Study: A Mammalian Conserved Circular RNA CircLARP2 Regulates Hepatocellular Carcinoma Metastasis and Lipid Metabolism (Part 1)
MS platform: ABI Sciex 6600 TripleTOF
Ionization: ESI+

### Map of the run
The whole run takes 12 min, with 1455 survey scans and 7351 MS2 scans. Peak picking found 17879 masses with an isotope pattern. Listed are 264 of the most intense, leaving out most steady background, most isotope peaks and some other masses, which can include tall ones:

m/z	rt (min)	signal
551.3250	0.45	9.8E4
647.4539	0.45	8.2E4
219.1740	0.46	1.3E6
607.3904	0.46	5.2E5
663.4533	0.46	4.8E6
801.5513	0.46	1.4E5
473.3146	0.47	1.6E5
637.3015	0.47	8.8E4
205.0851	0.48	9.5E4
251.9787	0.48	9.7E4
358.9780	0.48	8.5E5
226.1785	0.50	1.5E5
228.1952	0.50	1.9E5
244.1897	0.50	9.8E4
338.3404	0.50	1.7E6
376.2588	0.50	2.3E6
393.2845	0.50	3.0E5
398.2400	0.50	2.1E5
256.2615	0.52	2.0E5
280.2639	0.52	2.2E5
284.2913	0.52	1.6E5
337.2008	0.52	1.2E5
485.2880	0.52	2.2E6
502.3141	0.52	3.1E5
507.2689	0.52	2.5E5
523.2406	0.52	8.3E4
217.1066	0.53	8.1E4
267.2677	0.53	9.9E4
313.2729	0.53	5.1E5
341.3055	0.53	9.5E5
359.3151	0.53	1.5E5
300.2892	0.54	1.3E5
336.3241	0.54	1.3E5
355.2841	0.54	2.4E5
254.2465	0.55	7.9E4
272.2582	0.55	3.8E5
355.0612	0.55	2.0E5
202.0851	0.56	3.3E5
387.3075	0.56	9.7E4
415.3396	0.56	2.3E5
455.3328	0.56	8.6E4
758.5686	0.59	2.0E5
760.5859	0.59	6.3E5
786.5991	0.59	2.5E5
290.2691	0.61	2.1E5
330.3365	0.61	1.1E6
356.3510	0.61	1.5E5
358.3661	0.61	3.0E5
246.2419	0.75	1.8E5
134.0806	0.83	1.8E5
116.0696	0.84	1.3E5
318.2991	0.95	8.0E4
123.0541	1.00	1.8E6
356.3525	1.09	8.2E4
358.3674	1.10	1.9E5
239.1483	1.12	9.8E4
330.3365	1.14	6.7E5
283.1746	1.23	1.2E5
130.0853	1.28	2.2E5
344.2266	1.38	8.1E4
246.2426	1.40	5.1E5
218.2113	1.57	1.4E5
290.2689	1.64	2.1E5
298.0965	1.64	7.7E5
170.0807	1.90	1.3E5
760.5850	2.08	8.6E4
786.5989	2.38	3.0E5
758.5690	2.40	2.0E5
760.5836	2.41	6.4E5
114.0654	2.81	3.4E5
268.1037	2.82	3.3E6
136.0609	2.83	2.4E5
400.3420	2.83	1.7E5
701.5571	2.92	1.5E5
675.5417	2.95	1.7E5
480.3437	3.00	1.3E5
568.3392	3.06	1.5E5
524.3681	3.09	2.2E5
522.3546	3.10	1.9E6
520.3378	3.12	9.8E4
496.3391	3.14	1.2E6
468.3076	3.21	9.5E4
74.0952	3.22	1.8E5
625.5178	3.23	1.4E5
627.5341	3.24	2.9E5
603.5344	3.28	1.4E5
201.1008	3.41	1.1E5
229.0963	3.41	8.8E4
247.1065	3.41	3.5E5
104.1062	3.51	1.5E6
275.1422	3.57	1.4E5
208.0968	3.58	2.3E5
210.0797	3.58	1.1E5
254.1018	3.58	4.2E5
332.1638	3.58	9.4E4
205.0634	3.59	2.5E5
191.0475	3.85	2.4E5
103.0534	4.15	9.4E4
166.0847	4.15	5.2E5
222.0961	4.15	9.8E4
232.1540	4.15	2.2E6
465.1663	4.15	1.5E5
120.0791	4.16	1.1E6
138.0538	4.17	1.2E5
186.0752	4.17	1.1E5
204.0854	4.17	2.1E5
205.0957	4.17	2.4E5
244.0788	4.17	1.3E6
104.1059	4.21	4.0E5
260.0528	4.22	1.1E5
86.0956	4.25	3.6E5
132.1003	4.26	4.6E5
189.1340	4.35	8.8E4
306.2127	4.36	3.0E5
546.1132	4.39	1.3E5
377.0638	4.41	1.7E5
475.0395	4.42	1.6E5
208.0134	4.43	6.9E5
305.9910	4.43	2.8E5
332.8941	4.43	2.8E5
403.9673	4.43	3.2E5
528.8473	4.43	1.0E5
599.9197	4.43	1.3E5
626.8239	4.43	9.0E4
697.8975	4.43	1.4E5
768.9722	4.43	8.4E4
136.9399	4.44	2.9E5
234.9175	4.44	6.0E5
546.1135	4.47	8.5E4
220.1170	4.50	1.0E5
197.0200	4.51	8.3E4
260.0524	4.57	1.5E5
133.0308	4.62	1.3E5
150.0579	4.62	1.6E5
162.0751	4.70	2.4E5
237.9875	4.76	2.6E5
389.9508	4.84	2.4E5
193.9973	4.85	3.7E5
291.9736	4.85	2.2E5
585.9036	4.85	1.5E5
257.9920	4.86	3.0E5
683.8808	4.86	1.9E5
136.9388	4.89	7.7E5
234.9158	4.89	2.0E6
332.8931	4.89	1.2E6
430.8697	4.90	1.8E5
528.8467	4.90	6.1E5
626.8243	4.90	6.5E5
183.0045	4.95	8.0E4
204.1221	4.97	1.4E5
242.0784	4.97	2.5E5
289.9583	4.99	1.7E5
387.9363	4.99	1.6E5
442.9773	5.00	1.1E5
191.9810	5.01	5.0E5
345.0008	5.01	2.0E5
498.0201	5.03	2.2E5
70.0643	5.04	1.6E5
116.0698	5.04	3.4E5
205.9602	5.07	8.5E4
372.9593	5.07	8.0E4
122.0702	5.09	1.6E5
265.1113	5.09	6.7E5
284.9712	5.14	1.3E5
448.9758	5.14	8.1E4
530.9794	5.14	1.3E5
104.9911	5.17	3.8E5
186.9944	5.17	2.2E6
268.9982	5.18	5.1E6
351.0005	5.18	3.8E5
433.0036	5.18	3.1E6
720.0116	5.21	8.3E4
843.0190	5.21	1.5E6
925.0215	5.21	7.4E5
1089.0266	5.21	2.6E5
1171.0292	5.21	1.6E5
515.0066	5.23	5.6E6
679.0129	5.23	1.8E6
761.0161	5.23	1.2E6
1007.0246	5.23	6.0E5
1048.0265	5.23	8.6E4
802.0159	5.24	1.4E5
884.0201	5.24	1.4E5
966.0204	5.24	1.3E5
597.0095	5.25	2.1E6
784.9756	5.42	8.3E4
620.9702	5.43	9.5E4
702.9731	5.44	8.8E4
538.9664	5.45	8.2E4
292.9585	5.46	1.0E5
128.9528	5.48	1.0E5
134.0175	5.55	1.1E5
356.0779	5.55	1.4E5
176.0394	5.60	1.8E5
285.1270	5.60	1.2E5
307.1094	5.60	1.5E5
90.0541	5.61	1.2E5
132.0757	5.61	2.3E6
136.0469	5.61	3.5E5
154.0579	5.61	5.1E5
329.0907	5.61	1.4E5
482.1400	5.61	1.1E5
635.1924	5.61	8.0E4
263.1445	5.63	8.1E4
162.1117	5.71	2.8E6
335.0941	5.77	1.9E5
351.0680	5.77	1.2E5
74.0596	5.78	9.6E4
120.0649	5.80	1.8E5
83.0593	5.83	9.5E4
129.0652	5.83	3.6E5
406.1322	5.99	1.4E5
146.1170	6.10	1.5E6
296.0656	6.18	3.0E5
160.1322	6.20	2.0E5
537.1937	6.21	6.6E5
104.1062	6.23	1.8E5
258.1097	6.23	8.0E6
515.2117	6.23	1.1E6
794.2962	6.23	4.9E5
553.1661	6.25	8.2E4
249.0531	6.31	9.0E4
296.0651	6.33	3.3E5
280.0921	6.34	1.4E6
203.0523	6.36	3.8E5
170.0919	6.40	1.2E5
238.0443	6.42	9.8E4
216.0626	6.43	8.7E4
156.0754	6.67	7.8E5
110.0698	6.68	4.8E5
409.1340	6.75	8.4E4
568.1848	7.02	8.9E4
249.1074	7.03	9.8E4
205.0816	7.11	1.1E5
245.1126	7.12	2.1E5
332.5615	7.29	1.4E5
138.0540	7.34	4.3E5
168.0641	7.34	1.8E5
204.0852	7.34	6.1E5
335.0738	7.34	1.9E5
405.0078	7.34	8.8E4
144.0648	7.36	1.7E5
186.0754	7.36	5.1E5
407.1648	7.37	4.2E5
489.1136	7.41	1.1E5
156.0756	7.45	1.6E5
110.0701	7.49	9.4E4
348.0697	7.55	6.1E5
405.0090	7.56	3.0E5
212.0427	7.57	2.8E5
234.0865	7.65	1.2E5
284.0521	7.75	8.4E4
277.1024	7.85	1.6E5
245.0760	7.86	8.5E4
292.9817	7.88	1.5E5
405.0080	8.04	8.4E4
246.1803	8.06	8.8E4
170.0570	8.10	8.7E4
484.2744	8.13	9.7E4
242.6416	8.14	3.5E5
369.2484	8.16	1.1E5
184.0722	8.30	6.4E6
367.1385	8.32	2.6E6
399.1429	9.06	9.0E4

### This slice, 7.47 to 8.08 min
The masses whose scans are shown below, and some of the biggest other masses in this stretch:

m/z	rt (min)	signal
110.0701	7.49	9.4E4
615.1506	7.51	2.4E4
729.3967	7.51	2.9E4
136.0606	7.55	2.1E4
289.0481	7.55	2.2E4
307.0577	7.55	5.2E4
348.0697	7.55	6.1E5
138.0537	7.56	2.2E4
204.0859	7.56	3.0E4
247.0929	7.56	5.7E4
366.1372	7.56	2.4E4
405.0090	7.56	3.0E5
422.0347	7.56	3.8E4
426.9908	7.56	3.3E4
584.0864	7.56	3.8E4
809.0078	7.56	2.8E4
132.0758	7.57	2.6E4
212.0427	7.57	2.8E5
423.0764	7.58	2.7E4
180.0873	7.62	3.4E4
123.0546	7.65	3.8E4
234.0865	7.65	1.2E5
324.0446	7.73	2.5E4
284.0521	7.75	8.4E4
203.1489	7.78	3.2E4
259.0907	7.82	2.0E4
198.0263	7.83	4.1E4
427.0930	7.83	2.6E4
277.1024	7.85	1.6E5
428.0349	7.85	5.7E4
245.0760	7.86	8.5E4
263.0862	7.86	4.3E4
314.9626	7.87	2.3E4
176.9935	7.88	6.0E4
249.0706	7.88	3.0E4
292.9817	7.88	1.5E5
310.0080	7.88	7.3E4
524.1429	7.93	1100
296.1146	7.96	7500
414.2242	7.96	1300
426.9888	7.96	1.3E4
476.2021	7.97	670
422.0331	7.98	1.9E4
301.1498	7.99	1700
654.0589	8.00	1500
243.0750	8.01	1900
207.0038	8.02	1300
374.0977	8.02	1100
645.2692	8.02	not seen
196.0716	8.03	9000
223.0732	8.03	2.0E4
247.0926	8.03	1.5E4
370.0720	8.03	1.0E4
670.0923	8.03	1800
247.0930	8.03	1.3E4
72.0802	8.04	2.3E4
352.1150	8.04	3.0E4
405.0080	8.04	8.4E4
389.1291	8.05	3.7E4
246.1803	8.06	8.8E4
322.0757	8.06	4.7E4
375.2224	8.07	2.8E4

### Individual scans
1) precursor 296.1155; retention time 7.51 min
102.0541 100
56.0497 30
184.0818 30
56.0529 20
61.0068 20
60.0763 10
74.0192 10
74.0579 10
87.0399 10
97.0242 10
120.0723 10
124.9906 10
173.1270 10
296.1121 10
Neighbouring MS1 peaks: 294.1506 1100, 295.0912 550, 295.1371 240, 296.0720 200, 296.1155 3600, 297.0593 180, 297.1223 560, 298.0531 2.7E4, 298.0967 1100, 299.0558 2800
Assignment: Best ion formula, uncertain: C11H22NO6S+.
Annotated peaks: m/z 296.1121 C11H22NO6S+ (precursor); m/z 184.0818 C5H14NO6+ (C6H8S lost); m/z 124.9906 C2H5O4S+ (C9H17NO2 lost); m/z 102.0541 C4H8NO2+ (C7H14O4S lost); m/z 56.0497 C3H6N+

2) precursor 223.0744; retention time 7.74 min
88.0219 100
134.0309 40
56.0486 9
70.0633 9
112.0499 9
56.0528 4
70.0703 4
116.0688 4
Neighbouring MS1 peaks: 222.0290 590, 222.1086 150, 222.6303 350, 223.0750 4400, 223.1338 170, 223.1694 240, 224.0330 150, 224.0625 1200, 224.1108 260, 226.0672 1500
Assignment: Likely Cystathionine, NC(CCSCC(N)C(=O)O)C(=O)O (C7H14N2O4S, [M+H]+). Likely class: Carboxylic acids and derivatives.
Candidates for C7H14N2O4S [M+H]+, with the chance of each: Cystathionine, NC(CCSCC(N)C(=O)O)C(=O)O, p=0.89; something else, p=0.11
Annotated peaks: m/z 88.0219 C3H6NS+ (C4H9NO4 lost); m/z 56.0486 C3H6N+ (C4H9NO4S lost)

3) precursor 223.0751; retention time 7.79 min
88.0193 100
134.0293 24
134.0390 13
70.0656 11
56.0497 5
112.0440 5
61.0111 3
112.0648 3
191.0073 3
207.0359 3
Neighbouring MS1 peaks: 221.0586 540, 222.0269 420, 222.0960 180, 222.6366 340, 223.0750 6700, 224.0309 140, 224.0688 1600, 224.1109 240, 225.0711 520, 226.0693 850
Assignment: Likely Cystathionine, NC(CCSCC(N)C(=O)O)C(=O)O (C7H14N2O4S, [M+H]+).
Candidates for C7H14N2O4S [M+H]+, with the chance of each: Cystathionine, NC(CCSCC(N)C(=O)O)C(=O)O, p=0.88; something else, p=0.12
Annotated peaks: m/z 70.0656 C4H8N+ (C3H7NO4S lost); m/z 56.0497 C3H6N+ (C4H9NO4S lost)

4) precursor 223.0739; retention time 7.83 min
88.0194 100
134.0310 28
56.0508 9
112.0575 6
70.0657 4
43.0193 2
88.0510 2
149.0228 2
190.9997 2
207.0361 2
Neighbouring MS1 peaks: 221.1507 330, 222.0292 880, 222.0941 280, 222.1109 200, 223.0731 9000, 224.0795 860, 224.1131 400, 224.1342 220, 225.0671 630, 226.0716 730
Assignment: Likely Cystathionine, NC(CCSCC(N)C(=O)O)C(=O)O (C7H14N2O4S, [M+H]+). Likely class: Carboxylic acids and derivatives.
Candidates for C7H14N2O4S [M+H]+, with the chance of each: Cystathionine, NC(CCSCC(N)C(=O)O)C(=O)O, p=0.89; something else, p=0.11
Annotated peaks: m/z 56.0508 C3H6N+ (C4H9NO4S lost)

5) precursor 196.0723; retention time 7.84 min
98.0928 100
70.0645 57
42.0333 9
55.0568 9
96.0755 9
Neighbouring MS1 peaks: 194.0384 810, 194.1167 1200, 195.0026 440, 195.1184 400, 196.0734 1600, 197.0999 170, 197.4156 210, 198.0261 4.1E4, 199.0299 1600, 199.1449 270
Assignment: Best ion formula, uncertain: C6H15NO4P+. A better scan would help confirm this.

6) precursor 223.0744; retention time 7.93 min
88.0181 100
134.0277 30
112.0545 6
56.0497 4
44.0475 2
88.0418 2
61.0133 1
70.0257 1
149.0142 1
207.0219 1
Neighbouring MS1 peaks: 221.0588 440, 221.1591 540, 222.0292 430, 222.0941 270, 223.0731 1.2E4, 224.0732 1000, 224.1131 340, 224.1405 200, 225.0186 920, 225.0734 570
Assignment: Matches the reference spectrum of Cystathionine. Formula C7H14N2O4S, ion [M+H]+, structure NC(CCSCC(N)C(=O)O)C(=O)O.
Annotated peaks: m/z 134.0277 C4H8NO2S+ (C3H7NO2 lost); m/z 56.0497 C3H6N+ (C4H9NO4S lost)

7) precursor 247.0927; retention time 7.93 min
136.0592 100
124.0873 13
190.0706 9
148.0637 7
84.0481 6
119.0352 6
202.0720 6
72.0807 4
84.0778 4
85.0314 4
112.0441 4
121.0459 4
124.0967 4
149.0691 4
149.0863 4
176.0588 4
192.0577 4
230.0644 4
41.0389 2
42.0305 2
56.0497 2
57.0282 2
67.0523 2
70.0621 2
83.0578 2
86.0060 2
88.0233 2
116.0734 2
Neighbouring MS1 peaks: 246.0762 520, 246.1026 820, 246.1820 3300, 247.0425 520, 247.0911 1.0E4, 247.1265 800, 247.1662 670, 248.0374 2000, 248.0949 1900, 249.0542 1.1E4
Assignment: Composition C10H11N6O2+; not identified further. A better scan would help confirm this. Much of the strong signal is not assigned to this ion.

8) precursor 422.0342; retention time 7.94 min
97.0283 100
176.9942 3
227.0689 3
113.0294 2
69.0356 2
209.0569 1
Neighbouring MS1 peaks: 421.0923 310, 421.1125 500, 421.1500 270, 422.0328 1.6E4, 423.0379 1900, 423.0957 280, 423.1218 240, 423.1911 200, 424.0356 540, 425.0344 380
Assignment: Likely Uridine 5'-diphosphate, O=c1ccn(C2OC(COP(=O)(O)OP(=O)(O)O)C(O)C2O)c(=O)[nH]1 (C9H14N2O12P2, [M+NH4]+). Likely class: Pyrimidine nucleotides.
Candidates for C9H14N2O12P2 [M+NH4]+, with the chance of each: Uridine 5'-diphosphate, O=c1ccn(C2OC(COP(=O)(O)OP(=O)(O)O)C(O)C2O)c(=O)[nH]1, p=0.88; something else, p=0.12
Annotated peaks: m/z 97.0283 C5H5O2+

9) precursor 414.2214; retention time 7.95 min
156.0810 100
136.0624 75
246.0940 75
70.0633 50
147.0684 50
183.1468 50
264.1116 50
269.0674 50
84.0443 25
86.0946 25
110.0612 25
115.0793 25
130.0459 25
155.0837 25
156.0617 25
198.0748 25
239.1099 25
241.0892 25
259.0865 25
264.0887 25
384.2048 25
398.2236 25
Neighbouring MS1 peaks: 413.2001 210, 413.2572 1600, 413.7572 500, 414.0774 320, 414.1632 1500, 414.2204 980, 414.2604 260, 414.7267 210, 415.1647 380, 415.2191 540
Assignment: By mass alone: 156.0810 C11H10N+, 110.0612 C6H8NO+, 84.0443 C4H6NO+. Often a marker: 84.0443 (glutamate or glutamine fragment); isomers are possible. No formula scored well. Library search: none. The spectrum may be mixed.

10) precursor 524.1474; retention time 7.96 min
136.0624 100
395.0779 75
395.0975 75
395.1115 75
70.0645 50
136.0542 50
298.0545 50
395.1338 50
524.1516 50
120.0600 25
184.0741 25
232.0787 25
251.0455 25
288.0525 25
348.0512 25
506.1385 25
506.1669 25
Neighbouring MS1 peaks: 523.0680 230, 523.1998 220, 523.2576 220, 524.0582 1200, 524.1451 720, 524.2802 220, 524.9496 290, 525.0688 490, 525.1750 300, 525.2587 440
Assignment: By mass alone: 70.0645 C4H8N+. Often a marker: 70.0645 (proline immonium); isomers are possible. Candidate ion formulas, none certain: C26H26N3O7S+ 0.13. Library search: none. The spectrum may be mixed.

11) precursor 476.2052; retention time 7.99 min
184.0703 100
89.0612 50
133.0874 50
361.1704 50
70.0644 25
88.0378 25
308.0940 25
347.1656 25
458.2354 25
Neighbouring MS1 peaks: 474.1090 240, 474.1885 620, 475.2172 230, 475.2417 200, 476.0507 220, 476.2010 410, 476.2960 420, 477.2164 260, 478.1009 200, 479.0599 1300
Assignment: By mass alone: 88.0378 C3H6NO2+, 70.0644 C4H8N+. Often a marker: 70.0644 (proline immonium); isomers are possible. No formula scored well. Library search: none. The spectrum may be mixed.

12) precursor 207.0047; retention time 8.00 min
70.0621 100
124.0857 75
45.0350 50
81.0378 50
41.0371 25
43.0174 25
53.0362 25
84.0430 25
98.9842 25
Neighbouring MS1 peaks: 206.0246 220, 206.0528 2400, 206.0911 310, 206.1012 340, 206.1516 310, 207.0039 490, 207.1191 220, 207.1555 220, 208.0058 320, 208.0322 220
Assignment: By mass alone: 43.0174 C2H3O+, 41.0371 C3H5+. No formula scored well. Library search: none. The spectrum may be mixed.

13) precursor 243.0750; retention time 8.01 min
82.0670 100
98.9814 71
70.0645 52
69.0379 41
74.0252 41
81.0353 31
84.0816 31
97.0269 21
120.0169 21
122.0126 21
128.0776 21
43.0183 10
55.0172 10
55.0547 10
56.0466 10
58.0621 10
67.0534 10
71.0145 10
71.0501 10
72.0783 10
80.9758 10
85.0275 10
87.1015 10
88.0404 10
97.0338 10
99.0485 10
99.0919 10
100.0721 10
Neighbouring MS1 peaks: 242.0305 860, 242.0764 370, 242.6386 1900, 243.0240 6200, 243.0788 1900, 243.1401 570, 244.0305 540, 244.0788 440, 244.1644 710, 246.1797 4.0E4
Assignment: By mass alone: 99.0919 C5H11N2+, 88.0404 C3H6NO2+, 84.0816 C5H10N+, 71.0501 C4H7O+, 70.0645 C4H8N+, 55.0547 C4H7+, 55.0172 C3H3O+, 43.0183 C2H3O+. Often a marker: 84.0816 (lysine or pipecolate immonium), 70.0645 (proline immonium); isomers are possible. No formula scored well. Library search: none.

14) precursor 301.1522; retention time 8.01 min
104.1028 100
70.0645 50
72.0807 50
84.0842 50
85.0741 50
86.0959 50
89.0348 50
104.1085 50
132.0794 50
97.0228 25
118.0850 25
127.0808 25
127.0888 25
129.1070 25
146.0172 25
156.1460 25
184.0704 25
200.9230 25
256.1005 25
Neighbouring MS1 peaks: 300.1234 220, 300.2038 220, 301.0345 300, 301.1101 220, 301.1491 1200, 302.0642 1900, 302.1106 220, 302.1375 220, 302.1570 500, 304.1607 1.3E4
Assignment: Best ion formula, uncertain: C12H21N4O5+. This spectrum alone may not be enough to confirm it.

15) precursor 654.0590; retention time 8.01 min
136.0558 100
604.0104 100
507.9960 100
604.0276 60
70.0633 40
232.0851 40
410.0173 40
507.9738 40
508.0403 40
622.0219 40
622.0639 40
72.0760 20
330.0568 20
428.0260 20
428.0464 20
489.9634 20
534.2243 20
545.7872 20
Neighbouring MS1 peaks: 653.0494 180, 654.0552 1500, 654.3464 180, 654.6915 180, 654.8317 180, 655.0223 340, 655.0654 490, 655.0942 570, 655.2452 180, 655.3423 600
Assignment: Composition C16H27N5O17P3+; not identified further. A better scan would help confirm this. The spectrum may be mixed.

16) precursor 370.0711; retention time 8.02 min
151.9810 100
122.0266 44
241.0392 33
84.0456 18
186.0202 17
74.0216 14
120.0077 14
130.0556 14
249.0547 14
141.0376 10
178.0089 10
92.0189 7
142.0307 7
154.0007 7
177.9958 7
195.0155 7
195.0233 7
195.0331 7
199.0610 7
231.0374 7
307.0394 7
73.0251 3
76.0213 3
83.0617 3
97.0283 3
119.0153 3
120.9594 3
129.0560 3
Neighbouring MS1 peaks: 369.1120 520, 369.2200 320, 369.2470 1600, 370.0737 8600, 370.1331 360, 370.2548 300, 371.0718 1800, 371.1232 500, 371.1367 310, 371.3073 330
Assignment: Best ion formula, uncertain: C11H20N3O7S2+. A better scan would help confirm this.
Annotated peaks: m/z 307.0394 C10H15N2O5S2+ (CH5NO2 lost); m/z 249.0547 C8H13N2O5S+ (C3H7NO2S lost); m/z 195.0331 C6H11O5S+ (C5H9N3O2S lost); m/z 186.0202 C7H8NO3S+ (C4H12N2O4S lost); m/z 142.0307 C6H8NOS+; m/z 122.0266 C3H8NO2S+; m/z 84.0456 C4H6NO+

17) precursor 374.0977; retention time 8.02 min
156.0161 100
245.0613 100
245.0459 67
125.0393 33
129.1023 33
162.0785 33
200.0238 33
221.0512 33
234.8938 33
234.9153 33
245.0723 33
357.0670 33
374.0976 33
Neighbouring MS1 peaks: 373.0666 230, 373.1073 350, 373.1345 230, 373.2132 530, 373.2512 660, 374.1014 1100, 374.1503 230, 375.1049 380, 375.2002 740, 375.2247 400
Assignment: Likely formula C12H21N3O7S ([M+Na]+, ion C12H21N3NaO7S+). Likely class: Carboxylic acids and derivatives. Another ion of the same compound would help confirm this.
Annotated peaks: m/z 374.0976 C12H21N3NaO7S+ (precursor); m/z 221.0512 C8H10N2NaO4+ (C4H11NO3S lost); m/z 129.1023 C6H13N2O+

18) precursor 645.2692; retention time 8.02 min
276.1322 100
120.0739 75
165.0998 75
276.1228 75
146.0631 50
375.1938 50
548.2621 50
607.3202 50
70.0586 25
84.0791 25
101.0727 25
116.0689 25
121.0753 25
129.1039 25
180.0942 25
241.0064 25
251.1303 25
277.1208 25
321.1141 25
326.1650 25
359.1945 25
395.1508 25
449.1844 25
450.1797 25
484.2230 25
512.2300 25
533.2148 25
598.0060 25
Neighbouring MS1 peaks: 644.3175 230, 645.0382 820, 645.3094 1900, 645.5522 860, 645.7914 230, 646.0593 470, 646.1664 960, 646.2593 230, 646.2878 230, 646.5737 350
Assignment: By mass alone: 116.0689 C5H10NO2+, 84.0791 C5H10N+. Often a marker: 84.0791 (lysine or pipecolate immonium); isomers are possible. No formula scored well. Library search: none.

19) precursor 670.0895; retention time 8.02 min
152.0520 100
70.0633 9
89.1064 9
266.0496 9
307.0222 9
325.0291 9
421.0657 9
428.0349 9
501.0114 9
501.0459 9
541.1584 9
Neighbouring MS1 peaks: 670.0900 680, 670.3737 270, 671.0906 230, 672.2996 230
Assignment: Likely formula C19H25N7O16P2 ([M+H]+, ion C19H26N7O16P2+). The spectrum may be mixed.
Candidates for C19H25N7O16P2 [M+H]+, with the chance of each: Nc1nc2c(ncn2C2OC(CO)C(OP(=O)(O)OCC3OC(n4ccc(=O)[nH]c4=O)C(O)C3OP(=O)(O)O)C2O)c(=O)[nH]1, p=0.39; Nc1nc2c(ncn2C2OC(COP(=O)(O)O)C(OP(=O)(O)OCC3OC(n4ccc(=O)[nH]c4=O)C(O)C3O)C2O)c(=O)[nH]1, p=0.06; Nc1nc2c(ncn2C2OC(COP(=O)(O)OP(=O)(O)OCC3OC(n4ccc(=O)[nH]c4=O)C(O)C3O)C(O)C2O)c(=O)[nH]1, p=0.04; something else, p=0.51
Annotated peaks: m/z 89.1064 C4H13N2+

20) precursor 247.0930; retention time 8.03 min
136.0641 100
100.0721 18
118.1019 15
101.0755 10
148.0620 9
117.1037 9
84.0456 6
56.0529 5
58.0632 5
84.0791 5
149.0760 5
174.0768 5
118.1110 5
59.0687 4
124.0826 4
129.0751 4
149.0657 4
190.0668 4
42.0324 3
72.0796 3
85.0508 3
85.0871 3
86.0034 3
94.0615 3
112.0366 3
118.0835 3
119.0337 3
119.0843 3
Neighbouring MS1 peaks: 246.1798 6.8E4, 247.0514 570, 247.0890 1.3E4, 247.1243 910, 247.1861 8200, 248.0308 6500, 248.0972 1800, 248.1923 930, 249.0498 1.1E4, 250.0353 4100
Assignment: Composition C10H11N6O2+; not identified further. A better scan would help confirm this.
Candidates for C10H10N6O2 [M+H]+, with the chance of each: Nc1ncnc2c1ncn2C1CCC(=O)NC1=O (in silico), p=0.07; O=C1CCC(C(=O)Nc2ncnc3nc[nH]c23)N1 (in silico), p=0.05; something else, p=0.88
Annotated peaks: m/z 174.0768 C8H8N5+ (C2H3NO2 lost); m/z 148.0620 C6H6N5+ (C4H5NO2 lost); m/z 84.0456 C4H6NO+ (C6H5N5O lost)

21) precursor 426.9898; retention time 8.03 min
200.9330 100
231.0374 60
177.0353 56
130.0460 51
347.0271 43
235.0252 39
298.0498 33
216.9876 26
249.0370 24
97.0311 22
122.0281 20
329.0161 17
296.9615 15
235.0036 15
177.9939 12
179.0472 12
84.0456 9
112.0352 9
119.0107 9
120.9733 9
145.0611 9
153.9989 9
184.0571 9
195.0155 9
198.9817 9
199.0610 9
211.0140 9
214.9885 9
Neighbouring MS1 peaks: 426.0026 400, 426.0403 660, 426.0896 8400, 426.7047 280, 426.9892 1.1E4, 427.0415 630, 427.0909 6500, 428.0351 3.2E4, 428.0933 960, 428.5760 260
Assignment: Appears at about the same time as scan 8, and together they fit one molecule, C9H14N2O12P2, as [M+NH4]+ there and [M+Na]+ here. Tentatively Uridine 5'-diphosphate, O=c1ccn(C2OC(COP(=O)(O)OP(=O)(O)O)C(O)C2O)c(=O)[nH]1 (C9H14N2O12P2, [M+Na]+). Likely class: Pyrimidine nucleotides.
Candidates for C9H14N2O12P2 [M+Na]+, with the chance of each: Uridine 5'-diphosphate, O=c1ccn(C2OC(COP(=O)(O)OP(=O)(O)O)C(O)C2O)c(=O)[nH]1, p=0.56; something else, p=0.44
Annotated peaks: m/z 347.0271 C9H13N2NaO9P+ (HPO3 lost); m/z 329.0161 C9H11N2NaO8P+ (H3PO4 lost); m/z 200.9330 C2H3O7P2+; m/z 184.0571 C6H11NNaO4+; m/z 153.9989 C2H4NO7+; m/z 130.0460 C3H9NNaO3+; m/z 119.0107 C5H4NaO2+; m/z 112.0352 C3H7NNaO2+; m/z 84.0456 C4H6NO+

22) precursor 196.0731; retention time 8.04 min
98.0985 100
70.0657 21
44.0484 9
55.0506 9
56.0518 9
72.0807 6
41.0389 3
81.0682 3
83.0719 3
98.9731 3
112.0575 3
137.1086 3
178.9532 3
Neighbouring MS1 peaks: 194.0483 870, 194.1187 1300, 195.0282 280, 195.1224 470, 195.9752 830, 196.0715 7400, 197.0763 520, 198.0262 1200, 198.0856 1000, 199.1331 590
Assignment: Best ion formula, uncertain: C6H15NO4P+. This spectrum alone may not be enough to confirm it. Much of the strong signal is not assigned to this ion.

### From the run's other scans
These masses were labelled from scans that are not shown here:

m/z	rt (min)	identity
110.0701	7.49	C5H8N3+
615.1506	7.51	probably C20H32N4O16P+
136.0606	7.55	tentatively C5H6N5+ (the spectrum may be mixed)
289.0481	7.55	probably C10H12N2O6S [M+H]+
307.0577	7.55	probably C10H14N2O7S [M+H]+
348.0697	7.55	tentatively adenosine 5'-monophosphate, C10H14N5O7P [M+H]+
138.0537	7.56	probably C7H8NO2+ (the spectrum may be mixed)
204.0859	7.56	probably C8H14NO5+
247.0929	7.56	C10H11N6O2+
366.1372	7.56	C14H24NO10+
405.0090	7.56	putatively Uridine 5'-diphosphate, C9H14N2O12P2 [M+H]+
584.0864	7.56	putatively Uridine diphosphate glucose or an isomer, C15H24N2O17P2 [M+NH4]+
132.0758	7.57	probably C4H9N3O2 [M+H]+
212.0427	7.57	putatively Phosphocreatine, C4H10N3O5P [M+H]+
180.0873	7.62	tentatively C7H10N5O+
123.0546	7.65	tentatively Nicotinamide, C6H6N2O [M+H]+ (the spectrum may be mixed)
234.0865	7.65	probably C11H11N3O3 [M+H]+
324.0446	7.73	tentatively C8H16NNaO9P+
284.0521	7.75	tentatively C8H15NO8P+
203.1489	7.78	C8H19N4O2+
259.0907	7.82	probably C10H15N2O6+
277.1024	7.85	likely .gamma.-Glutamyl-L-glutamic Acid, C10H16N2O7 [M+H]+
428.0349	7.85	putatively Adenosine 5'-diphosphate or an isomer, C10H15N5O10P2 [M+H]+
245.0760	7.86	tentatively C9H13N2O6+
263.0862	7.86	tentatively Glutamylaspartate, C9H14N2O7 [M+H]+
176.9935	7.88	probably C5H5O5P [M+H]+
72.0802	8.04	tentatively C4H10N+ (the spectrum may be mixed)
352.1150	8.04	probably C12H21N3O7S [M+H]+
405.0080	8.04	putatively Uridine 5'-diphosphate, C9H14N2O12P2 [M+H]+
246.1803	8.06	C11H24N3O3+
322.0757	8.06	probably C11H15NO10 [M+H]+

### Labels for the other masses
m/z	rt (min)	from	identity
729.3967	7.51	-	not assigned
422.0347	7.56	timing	probably [M+NH4]+ of the molecule that gives 405.0090 (putatively Uridine 5'-diphosphate)
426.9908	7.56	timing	probably [M+Na]+ of the molecule that gives 405.0090 (putatively Uridine 5'-diphosphate)
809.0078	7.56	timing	probably [2M+H]+ of the molecule that gives 405.0090 (putatively Uridine 5'-diphosphate)
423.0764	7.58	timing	probably [2M+H]+ of the molecule that gives 212.0427 (putatively Phosphocreatine)
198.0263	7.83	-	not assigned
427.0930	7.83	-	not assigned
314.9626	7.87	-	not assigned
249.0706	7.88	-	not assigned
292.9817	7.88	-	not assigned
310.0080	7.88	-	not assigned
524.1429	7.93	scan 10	not assigned
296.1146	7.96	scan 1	tentatively C11H22NO6S+
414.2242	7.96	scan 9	not assigned
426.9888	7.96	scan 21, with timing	probably [M+Na]+ of the molecule that gives 422.0331 (likely Uridine 5'-diphosphate)
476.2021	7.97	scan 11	not assigned
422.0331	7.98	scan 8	likely Uridine 5'-diphosphate, C9H14N2O12P2 [M+NH4]+
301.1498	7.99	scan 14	tentatively C12H21N4O5+
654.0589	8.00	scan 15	probably C16H27N5O17P3+ (the spectrum may be mixed)
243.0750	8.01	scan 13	not assigned
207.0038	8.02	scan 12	not assigned
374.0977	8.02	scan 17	probably C12H21N3O7S [M+Na]+
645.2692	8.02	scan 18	not assigned
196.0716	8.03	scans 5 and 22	tentatively C6H15NO4P+
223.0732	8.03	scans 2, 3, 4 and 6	likely Cystathionine, C7H14N2O4S [M+H]+
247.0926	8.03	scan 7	probably C10H11N6O2+ (the spectrum may be mixed)
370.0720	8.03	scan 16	tentatively C11H20N3O7S2+
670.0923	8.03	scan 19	probably C19H25N7O16P2 [M+H]+ (the spectrum may be mixed)
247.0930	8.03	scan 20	probably C10H11N6O2+
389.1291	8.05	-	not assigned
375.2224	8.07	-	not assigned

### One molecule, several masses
- At 7.56 min, 4 masses probably come from one molecule, putatively Uridine 5'-diphosphate (C9H14N2O12P2): 405.0090 [M+H]+, 426.9908 [M+Na]+, 422.0347 [M+NH4]+ and 809.0078 [2M+H]+.
- At 7.57 min, 2 masses probably come from one molecule, putatively Phosphocreatine (C4H10N3O5P): 212.0427 [M+H]+ and 423.0764 [2M+H]+.
- At 7.98 min, 2 masses probably come from one molecule, likely Uridine 5'-diphosphate (C9H14N2O12P2): 422.0331 [M+NH4]+ and 426.9888 [M+Na]+.